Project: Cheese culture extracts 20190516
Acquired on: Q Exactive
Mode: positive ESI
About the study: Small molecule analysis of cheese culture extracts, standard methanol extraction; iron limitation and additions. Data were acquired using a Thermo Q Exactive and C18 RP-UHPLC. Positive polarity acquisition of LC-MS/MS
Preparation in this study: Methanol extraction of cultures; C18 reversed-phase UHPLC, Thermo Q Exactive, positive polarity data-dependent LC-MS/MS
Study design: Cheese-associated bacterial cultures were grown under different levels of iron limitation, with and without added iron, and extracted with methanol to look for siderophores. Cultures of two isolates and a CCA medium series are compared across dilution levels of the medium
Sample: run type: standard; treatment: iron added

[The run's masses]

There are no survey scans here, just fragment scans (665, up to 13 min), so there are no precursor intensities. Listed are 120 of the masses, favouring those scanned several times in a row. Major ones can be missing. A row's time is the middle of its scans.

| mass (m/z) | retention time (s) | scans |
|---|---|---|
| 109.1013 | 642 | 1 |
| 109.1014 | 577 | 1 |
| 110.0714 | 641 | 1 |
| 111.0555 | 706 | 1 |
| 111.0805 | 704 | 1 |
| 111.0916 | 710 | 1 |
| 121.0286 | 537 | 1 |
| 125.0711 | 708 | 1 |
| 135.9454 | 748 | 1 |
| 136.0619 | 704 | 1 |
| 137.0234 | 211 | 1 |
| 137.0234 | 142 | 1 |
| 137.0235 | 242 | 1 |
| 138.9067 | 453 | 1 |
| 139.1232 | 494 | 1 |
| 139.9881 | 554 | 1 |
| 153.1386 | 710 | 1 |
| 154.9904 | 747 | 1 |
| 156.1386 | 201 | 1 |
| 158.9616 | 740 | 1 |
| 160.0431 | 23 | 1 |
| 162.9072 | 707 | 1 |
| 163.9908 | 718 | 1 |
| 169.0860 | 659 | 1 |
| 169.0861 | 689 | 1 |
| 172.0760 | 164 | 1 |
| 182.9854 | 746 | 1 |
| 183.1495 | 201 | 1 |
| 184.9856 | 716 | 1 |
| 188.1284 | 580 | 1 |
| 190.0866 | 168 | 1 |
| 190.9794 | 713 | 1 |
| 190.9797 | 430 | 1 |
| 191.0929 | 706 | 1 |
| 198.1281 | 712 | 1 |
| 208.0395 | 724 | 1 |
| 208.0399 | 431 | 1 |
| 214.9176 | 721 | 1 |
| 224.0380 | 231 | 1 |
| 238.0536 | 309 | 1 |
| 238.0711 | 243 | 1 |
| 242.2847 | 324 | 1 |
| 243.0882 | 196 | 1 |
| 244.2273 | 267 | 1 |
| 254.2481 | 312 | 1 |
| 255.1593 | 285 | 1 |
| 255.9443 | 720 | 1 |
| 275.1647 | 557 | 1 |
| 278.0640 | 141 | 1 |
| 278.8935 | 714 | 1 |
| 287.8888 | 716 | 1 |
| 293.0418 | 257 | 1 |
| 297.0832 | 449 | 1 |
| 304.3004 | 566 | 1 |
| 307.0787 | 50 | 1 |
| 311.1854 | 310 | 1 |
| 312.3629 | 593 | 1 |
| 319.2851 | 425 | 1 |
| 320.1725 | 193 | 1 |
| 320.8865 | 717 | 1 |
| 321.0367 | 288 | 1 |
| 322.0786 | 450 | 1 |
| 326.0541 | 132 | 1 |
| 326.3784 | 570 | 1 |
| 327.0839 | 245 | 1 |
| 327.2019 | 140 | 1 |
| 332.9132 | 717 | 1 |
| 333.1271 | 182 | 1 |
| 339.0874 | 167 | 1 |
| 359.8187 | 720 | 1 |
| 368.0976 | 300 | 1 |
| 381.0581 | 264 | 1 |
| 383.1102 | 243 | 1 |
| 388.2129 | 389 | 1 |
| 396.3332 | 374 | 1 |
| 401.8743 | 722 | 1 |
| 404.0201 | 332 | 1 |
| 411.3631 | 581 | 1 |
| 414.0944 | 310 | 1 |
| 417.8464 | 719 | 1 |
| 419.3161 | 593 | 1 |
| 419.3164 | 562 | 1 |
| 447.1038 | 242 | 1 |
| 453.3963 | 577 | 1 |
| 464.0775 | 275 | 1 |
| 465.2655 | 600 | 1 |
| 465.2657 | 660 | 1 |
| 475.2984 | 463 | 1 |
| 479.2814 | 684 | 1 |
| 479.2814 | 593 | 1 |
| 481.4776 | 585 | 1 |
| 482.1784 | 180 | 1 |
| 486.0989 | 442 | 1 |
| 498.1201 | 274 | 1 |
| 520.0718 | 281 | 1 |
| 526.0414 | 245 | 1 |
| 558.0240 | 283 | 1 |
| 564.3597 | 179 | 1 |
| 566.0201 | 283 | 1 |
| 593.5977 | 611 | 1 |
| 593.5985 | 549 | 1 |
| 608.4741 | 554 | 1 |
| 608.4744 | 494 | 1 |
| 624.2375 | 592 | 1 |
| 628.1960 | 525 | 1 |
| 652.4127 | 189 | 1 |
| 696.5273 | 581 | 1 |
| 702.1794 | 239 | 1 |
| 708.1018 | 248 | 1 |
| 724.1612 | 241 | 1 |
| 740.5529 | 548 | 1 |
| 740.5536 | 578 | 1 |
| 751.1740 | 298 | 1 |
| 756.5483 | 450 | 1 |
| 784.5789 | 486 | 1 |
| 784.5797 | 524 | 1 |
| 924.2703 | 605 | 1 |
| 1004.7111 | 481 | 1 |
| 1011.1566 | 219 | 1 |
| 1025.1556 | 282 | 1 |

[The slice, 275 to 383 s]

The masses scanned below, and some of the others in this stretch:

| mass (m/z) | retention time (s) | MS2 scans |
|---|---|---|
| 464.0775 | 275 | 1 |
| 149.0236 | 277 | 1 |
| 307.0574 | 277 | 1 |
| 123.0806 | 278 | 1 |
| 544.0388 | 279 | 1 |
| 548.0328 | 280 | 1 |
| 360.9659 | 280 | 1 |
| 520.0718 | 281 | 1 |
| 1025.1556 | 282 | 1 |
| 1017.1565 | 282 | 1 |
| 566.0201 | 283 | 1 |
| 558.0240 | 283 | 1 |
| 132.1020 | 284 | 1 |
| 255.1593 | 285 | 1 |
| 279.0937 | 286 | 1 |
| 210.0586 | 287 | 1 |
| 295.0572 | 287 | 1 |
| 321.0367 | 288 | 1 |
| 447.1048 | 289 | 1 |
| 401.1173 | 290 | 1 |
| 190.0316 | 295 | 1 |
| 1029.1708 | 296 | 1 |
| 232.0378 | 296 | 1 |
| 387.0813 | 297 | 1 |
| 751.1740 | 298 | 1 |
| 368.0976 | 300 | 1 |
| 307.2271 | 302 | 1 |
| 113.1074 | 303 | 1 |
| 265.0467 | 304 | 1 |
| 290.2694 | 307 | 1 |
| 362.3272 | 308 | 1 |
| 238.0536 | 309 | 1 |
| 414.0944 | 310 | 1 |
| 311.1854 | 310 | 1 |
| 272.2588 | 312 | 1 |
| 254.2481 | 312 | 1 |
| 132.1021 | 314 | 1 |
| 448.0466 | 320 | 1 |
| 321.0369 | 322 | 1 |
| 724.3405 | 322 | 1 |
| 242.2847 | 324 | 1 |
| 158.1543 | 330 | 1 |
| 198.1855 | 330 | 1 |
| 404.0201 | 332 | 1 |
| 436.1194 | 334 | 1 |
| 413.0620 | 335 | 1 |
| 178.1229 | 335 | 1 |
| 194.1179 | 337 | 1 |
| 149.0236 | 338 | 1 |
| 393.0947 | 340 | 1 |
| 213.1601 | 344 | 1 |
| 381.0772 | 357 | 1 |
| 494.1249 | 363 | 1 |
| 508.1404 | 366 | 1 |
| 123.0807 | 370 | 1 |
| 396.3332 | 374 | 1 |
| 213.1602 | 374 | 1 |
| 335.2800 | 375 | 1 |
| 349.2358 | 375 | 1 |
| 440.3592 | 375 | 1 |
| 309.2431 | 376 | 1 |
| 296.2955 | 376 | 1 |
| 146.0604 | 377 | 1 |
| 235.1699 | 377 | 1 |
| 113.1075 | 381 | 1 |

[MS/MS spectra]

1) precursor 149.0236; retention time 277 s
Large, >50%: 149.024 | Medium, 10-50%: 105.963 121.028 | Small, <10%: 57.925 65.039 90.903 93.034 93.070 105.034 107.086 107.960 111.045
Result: Composition C8H5O3+; not identified further. (p = 0.99).
Fragment ions: 149.024 C8H5O3+ precursor; 121.028 C7H5O2+ (CO lost); 105.034 C7H5O+ (CO2 lost); 93.034 C6H5O+ (C2O2 lost); 65.039 C5H5+ (C3O3 lost)

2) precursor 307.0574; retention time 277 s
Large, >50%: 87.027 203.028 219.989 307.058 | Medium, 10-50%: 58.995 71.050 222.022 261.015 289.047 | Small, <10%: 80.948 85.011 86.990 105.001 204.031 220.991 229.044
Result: Likely formula C14H14N2O2S2 ([M+H]+, ion C14H15N2O2S2+). (p = 0.91).
Fragment ions: 307.058 C14H15N2O2S2+ precursor; 289.047 C14H13N2OS2+ (H2O lost); 261.015 C12H9N2OS2+ (C2H6O lost); 229.044 C12H9N2OS+ (C2H6OS lost); 219.989 C10H6NOS2+ (C4H9NO lost); 203.028 C10H7N2OS+; 105.001 C3H5O2S+; 87.027 C4H7S+; 86.990 C3H3OS+; 85.011 C4H5S+; 71.050 C4H7O+; 58.995 C2H3S+

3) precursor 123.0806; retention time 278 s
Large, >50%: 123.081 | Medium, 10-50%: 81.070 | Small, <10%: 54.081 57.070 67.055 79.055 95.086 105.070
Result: Composition C8H11O+; not identified further. (p = 1.00).
Fragment ions: 123.081 C8H11O+ precursor; 105.070 C8H9+ (H2O lost); 95.086 C7H11+ (CO lost); 81.070 C6H9+ (C2H2O lost); 79.055 C6H7+ (C2H4O lost); 67.055 C5H7+ (C3H4O lost); 57.070 C4H9+ (C4H2O lost)

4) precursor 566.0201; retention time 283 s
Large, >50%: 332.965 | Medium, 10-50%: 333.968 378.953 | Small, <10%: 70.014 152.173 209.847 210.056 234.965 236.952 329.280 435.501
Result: Reads as inorganic or metal-containing ion. (p = 0.65)

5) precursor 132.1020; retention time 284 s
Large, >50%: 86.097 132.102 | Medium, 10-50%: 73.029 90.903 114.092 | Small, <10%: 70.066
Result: Likely formula C6H13NO2 ([M+H]+, ion C6H14NO2+). (p = 0.91).
Fragment ions: 132.102 C6H14NO2+ precursor; 114.092 C6H12NO+ (H2O lost); 86.097 C5H12N+ (CH2O2 lost); 73.029 C3H5O2+ (C3H9N lost); 70.066 C4H8N+ (C2H6O2 lost)

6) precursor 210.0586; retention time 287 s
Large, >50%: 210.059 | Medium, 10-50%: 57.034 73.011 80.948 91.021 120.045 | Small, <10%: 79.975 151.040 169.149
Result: Likely formula C10H11NO2S ([M+H]+, ion C10H12NO2S+). (p = 0.95).
Candidates for C10H11NO2S [M+H]+, with the chance of each: Aerugine, OCC1CSC(c2ccccc2O)=N1 (21%); other (79%)
Fragment ions: 210.059 C10H12NO2S+ precursor; 120.045 C7H6NO+ (C3H6OS lost); 91.021 C3H7OS+; 73.011 C3H5S+; 57.034 C3H5O+

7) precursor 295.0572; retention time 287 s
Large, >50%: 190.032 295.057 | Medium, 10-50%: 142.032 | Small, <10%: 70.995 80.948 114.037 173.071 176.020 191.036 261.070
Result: Likely formula C13H14N2O2S2 ([M+H]+, ion C13H15N2O2S2+). (p = 0.94).
Candidates for C13H14N2O2S2 [M+H]+, with the chance of each: O=CC1CSC(C2CSC(c3ccccc3O)=N2)N1 (in silico) (20%); other (80%)
Fragment ions: 295.057 C13H15N2O2S2+ precursor; 261.070 C13H13N2O2S+ (H2S lost); 190.032 C10H8NOS+; 176.020 C6H10NOS2+; 173.071 C10H9N2O+; 142.032 C6H8NOS+; 114.037 C5H8NS+; 70.995 C3H3S+

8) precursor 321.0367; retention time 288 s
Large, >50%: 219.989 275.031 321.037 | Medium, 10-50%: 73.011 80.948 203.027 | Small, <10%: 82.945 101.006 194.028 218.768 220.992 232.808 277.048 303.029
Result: Likely formula C14H12N2O3S2 ([M+H]+, ion C14H13N2O3S2+). (p = 0.97). Likely class: Carboxylic acids and derivatives.
Candidates for C14H12N2O3S2 [M+H]+, with the chance of each: CC1(C(=O)O)CSC(c2csc(-c3ccccc3O)n2)=N1 (in silico) (15%); other (85%)
Fragment ions: 321.037 C14H13N2O3S2+ precursor; 277.048 C13H13N2OS2+ (CO2 lost); 275.031 C13H11N2OS2+ (CH2O2 lost); 219.989 C10H6NOS2+; 203.027 C10H7N2OS+; 101.006 C4H5OS+; 73.011 C3H5S+

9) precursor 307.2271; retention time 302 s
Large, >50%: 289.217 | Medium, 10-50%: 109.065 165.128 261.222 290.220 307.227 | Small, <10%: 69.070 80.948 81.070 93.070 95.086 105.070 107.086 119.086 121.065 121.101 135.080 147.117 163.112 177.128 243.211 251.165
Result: Composition C19H31O3+; not identified further. (p = 1.00).
Fragment ions: 307.227 C19H31O3+ precursor; 289.217 C19H29O2+ (H2O lost); 261.222 C18H29O+ (CH2O2 lost); 251.165 C15H23O3+ (C4H8 lost); 243.211 C18H27+ (CH2O2 + H2O lost); 177.128 C12H17O+; 165.128 C11H17O+; 163.112 C11H15O+; 147.117 C11H15+; 135.080 C9H11O+; 121.101 C9H13+; 121.065 C8H9O+; 119.086 C9H11+; 109.065 C7H9O+; 107.086 C8H11+; 105.070 C8H9+; 95.086 C7H11+; 93.070 C7H9+; 81.070 C6H9+; 69.070 C5H9+

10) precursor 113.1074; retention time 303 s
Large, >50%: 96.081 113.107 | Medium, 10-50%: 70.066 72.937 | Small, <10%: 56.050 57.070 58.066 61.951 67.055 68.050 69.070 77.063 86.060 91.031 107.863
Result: Likely formula C6H12N2 ([M+H]+, ion C6H13N2+). (p = 0.91).
Fragment ions: 113.107 C6H13N2+ precursor; 96.081 C6H10N+ (NH3 lost); 70.066 C4H8N+ (C2H5N lost); 69.070 C5H9+ (CH4N2 lost); 68.050 C4H6N+ (C2H7N lost); 67.055 C5H7+ (CH6N2 lost); 58.066 C3H8N+ (C3H5N lost); 57.070 C4H9+ (C2H4N2 lost); 56.050 C3H6N+ (C3H7N lost)

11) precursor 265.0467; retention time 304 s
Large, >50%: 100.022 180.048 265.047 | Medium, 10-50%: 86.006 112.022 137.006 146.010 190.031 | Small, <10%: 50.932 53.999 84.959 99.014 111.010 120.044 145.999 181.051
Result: Likely formula C12H12N2OS2 ([M+H]+, ion C12H13N2OS2+). (p = 0.97). Likely class: Phenols.
Candidates for C12H12N2OS2 [M+H]+, with the chance of each: Oc1ccccc1C1=NC(C2N=CCS2)CS1 (in silico) (15%); other (85%)
Fragment ions: 265.047 C12H13N2OS2+ precursor; 190.031 C10H8NOS+ (C2H5NS lost); 180.048 C9H10NOS+ (C3H3NS lost); 146.010 C5H8NS2+; 137.006 C7H5OS+; 120.044 C7H6NO+; 112.022 C5H6NS+; 100.022 C4H6NS+; 86.006 C3H4NS+

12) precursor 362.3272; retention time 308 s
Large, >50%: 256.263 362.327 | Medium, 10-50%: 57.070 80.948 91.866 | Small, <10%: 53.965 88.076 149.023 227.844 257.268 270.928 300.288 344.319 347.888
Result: Formula candidates: C20H44NO4+ 0.90. If right, neutral C20H43NO4, [M+H]+. Under C20H44NO4+: assigned product ions: 256.263 C16H34NO+, 88.076 C4H10NO+, 57.070 C4H9+.

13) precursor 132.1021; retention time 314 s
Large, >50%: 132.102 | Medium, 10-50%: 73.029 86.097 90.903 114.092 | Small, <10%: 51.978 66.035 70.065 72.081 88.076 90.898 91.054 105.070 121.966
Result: Likely formula C6H13NO2 ([M+H]+, ion C6H14NO2+). (p = 0.94).
Fragment ions: 132.102 C6H14NO2+ precursor; 114.092 C6H12NO+ (H2O lost); 88.076 C4H10NO+ (C2H4O lost); 86.097 C5H12N+ (CH2O2 lost); 73.029 C3H5O2+ (C3H9N lost); 72.081 C4H10N+ (C2H4O2 lost); 70.065 C4H8N+ (C2H6O2 lost)

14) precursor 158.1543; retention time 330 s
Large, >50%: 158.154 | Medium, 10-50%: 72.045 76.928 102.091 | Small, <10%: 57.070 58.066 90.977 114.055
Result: Likely formula C9H19NO ([M+H]+, ion C9H20NO+). (p = 0.93).
Fragment ions: 158.154 C9H20NO+ precursor; 102.091 C5H12NO+ (C4H8 lost); 72.045 C3H6NO+ (C6H14 lost); 58.066 C3H8N+; 57.070 C4H9+

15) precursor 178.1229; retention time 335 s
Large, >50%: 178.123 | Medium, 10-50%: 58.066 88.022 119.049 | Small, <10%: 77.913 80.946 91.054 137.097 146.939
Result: Composition C11H16NO+; not identified further. (p = 1.00).
Candidates for C11H16NO [M]+, with the chance of each: (3-formylphenyl)methyl-trimethylazanium, C[N+](C)(C)Cc1cccc(C=O)c1 (17%); (2-formylphenyl)methyl-trimethylazanium, C[N+](C)(C)Cc1ccccc1C=O (17%); trimethyl(phenacyl)azanium, C[N+](C)(C)CC(=O)c1ccccc1 (16%); (4-formylphenyl)methyl-trimethylazanium, C[N+](C)(C)Cc1ccc(C=O)cc1 (4%); other (46%)
Fragment ions: 178.123 C11H16NO+ precursor; 137.097 C9H13O+ (C2H3N lost); 119.049 C8H7O+ (C3H9N lost); 91.054 C7H7+ (C4H9NO lost); 58.066 C3H8N+

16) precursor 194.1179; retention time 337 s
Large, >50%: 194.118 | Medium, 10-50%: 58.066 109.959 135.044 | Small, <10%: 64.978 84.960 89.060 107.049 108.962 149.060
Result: Composition C11H16NO2+; not identified further. Another ion of the same compound would help confirm this. (p = 0.92).
Fragment ions: 194.118 C11H16NO2+ precursor; 149.060 C9H9O2+ (C2H7N lost); 135.044 C8H7O2+ (C3H9N lost); 107.049 C7H7O+ (C4H9NO lost); 58.066 C3H8N+

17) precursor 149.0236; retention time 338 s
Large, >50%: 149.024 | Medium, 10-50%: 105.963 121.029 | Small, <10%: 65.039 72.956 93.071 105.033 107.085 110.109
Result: Composition C8H5O3+; not identified further. (p = 1.00).
Fragment ions: 149.024 C8H5O3+ precursor; 121.029 C7H5O2+ (CO lost); 105.033 C7H5O+ (CO2 lost); 65.039 C5H5+ (C3O3 lost)

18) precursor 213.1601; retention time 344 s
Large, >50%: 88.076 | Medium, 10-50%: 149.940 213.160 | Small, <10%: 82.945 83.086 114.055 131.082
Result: Likely formula C11H20N2O2 ([M+H]+, ion C11H21N2O2+). (p = 0.95). Likely class: Oxazinanes.
Candidates for C11H20N2O2 [M+H]+, with the chance of each: N-cyclohexylmorpholine-4-carboxamide, O=C(NC1CCCCC1)N1CCOCC1 (24%); other (76%)
Fragment ions: 213.160 C11H21N2O2+ precursor; 131.082 C5H11N2O2+ (C6H10 lost); 114.055 C5H8NO2+ (C6H13N lost); 88.076 C4H10NO+; 83.086 C6H11+

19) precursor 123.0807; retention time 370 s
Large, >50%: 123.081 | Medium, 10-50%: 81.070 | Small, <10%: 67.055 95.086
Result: Likely formula C8H10O ([M+H]+, ion C8H11O+). (p = 0.96).
Candidates for C8H10O [M+H]+, with the chance of each: 4-Ethylphenol, CCc1ccc(O)cc1 (9%); 2-Phenylethanol, OCCc1ccccc1 (4%); 2-Ethylphenol, CCc1ccccc1O (3%); 2-Methylbenzyl alcohol, Cc1ccccc1CO (3%); other (81%)
Fragment ions: 123.081 C8H11O+ precursor; 95.086 C7H11+ (CO lost); 81.070 C6H9+ (C2H2O lost); 67.055 C5H7+ (C3H4O lost)

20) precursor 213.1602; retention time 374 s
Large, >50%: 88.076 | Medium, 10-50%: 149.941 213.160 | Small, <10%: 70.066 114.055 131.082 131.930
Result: Likely formula C11H20N2O2 ([M+H]+, ion C11H21N2O2+). (p = 0.94). Likely class: Oxazinanes.
Candidates for C11H20N2O2 [M+H]+, with the chance of each: N-cyclohexylmorpholine-4-carboxamide, O=C(NC1CCCCC1)N1CCOCC1 (24%); other (76%)
Fragment ions: 213.160 C11H21N2O2+ precursor; 131.082 C5H11N2O2+ (C6H10 lost); 114.055 C5H8NO2+ (C6H13N lost); 88.076 C4H10NO+; 70.066 C4H8N+

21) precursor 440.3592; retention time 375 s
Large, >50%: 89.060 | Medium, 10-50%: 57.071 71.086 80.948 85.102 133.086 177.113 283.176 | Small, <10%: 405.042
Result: [M+NH4]+ of C22H46O7; a weak lead is CCCCCCCCCCOCCOCCOCCOCCOCCOCCO or something close to it. (p = 0.61).
Fragment ions: 283.176 C12H27O7+; 177.113 C8H17O4+; 133.086 C6H13O3+; 89.060 C4H9O2+; 85.102 C6H13+; 71.086 C5H11+; 57.071 C4H9+

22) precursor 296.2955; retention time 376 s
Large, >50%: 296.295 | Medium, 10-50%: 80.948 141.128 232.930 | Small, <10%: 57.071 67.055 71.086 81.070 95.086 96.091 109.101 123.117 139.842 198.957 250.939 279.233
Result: Reads as inorganic or metal-containing ion. This scan alone may not settle the call. (p = 0.78)

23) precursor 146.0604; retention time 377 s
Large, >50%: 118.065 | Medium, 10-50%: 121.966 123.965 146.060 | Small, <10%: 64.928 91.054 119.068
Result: Tentative composition C9H8NO+. Possibly formed in the source. (p = 0.78).
Fragment ions: 146.060 C9H8NO+ precursor; 118.065 C8H8N+ (CO lost); 91.054 C7H7+ (C2HNO lost)

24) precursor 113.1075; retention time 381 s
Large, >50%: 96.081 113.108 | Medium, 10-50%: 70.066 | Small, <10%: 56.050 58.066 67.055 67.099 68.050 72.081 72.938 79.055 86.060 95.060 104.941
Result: Composition C6H13N2+; not identified further. (p = 1.00).
Fragment ions: 113.108 C6H13N2+ precursor; 96.081 C6H10N+ (NH3 lost); 72.081 C4H10N+ (C2H3N lost); 70.066 C4H8N+ (C2H5N lost); 68.050 C4H6N+ (C2H7N lost); 67.055 C5H7+ (CH6N2 lost); 58.066 C3H8N+ (C3H5N lost); 56.050 C3H6N+ (C3H7N lost)

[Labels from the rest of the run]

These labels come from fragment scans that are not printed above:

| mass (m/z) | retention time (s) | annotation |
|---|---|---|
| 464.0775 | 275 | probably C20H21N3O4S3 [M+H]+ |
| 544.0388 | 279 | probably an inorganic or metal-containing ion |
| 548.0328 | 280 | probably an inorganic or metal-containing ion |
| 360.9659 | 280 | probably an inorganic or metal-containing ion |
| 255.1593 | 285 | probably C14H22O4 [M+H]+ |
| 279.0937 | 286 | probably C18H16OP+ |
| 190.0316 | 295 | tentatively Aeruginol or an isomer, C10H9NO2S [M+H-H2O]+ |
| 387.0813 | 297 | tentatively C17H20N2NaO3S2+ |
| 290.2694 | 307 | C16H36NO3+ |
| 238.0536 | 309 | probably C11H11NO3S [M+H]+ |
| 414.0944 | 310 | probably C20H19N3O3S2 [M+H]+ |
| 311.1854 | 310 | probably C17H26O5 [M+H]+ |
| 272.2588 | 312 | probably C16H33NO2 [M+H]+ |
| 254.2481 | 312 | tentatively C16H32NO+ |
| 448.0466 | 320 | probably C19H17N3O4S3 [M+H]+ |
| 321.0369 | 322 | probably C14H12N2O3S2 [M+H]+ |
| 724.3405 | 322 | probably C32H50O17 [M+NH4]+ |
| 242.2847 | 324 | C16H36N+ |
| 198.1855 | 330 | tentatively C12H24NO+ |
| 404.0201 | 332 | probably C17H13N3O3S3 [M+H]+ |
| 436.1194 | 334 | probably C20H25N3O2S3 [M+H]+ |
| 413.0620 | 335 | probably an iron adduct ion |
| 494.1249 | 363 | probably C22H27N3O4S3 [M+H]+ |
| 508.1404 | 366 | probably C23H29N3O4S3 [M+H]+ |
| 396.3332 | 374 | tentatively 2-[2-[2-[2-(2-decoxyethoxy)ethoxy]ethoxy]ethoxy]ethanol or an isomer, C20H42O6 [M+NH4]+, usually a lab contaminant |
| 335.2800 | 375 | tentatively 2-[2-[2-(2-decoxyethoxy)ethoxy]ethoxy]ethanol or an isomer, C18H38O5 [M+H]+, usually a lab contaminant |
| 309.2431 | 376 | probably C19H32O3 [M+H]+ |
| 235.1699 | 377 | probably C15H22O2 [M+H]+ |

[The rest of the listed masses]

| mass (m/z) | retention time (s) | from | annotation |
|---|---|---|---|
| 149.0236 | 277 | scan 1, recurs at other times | C8H5O3+ (perhaps background, or a peak's tail) |
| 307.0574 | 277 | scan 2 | probably C14H14N2O2S2 [M+H]+ |
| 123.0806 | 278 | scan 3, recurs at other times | C8H11O+ (perhaps background, or a peak's tail) |
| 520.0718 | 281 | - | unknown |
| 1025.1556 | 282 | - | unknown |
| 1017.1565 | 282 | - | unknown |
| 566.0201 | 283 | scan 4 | probably an inorganic or metal-containing ion |
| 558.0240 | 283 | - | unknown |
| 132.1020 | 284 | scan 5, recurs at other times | probably C6H13NO2 [M+H]+ (perhaps background, or a peak's tail) |
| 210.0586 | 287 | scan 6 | probably C10H11NO2S [M+H]+ |
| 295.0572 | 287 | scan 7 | probably C13H14N2O2S2 [M+H]+ |
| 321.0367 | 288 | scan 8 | probably C14H12N2O3S2 [M+H]+ |
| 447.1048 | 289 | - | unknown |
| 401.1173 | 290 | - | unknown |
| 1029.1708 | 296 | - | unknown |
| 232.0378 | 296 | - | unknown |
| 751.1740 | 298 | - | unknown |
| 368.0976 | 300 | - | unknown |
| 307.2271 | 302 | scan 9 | C19H31O3+ |
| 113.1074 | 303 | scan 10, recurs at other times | probably C6H12N2 [M+H]+ (perhaps background, or a peak's tail) |
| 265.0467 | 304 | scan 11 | probably C12H12N2OS2 [M+H]+ |
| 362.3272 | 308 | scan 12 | unknown |
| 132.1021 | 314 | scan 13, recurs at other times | probably C6H13NO2 [M+H]+ (perhaps background, or a peak's tail) |
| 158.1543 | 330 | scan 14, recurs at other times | probably C9H19NO [M+H]+ (perhaps background, or a peak's tail) |
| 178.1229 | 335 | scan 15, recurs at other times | C11H16NO+ (perhaps background, or a peak's tail) |
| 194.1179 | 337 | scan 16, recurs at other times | probably C11H16NO2+ (perhaps background, or a peak's tail) |
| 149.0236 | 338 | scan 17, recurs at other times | C8H5O3+ (perhaps background, or a peak's tail) |
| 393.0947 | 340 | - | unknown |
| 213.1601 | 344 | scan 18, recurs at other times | probably C11H20N2O2 [M+H]+ (perhaps background, or a peak's tail) |
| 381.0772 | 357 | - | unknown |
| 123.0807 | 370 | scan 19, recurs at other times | probably C8H10O [M+H]+ (perhaps background, or a peak's tail) |
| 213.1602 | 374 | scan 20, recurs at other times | probably C11H20N2O2 [M+H]+ (perhaps background, or a peak's tail) |
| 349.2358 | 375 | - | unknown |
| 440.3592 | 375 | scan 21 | tentatively CCCCCCCCCCOCCOCCOCCOCCOCCOCCO or an isomer, C22H46O7 [M+NH4]+, usually a lab contaminant |
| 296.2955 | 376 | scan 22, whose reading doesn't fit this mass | unknown |
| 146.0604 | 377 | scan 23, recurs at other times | tentatively C9H8NO+ (perhaps background, or a peak's tail) |
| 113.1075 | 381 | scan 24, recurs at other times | C6H13N2+ (perhaps background, or a peak's tail) |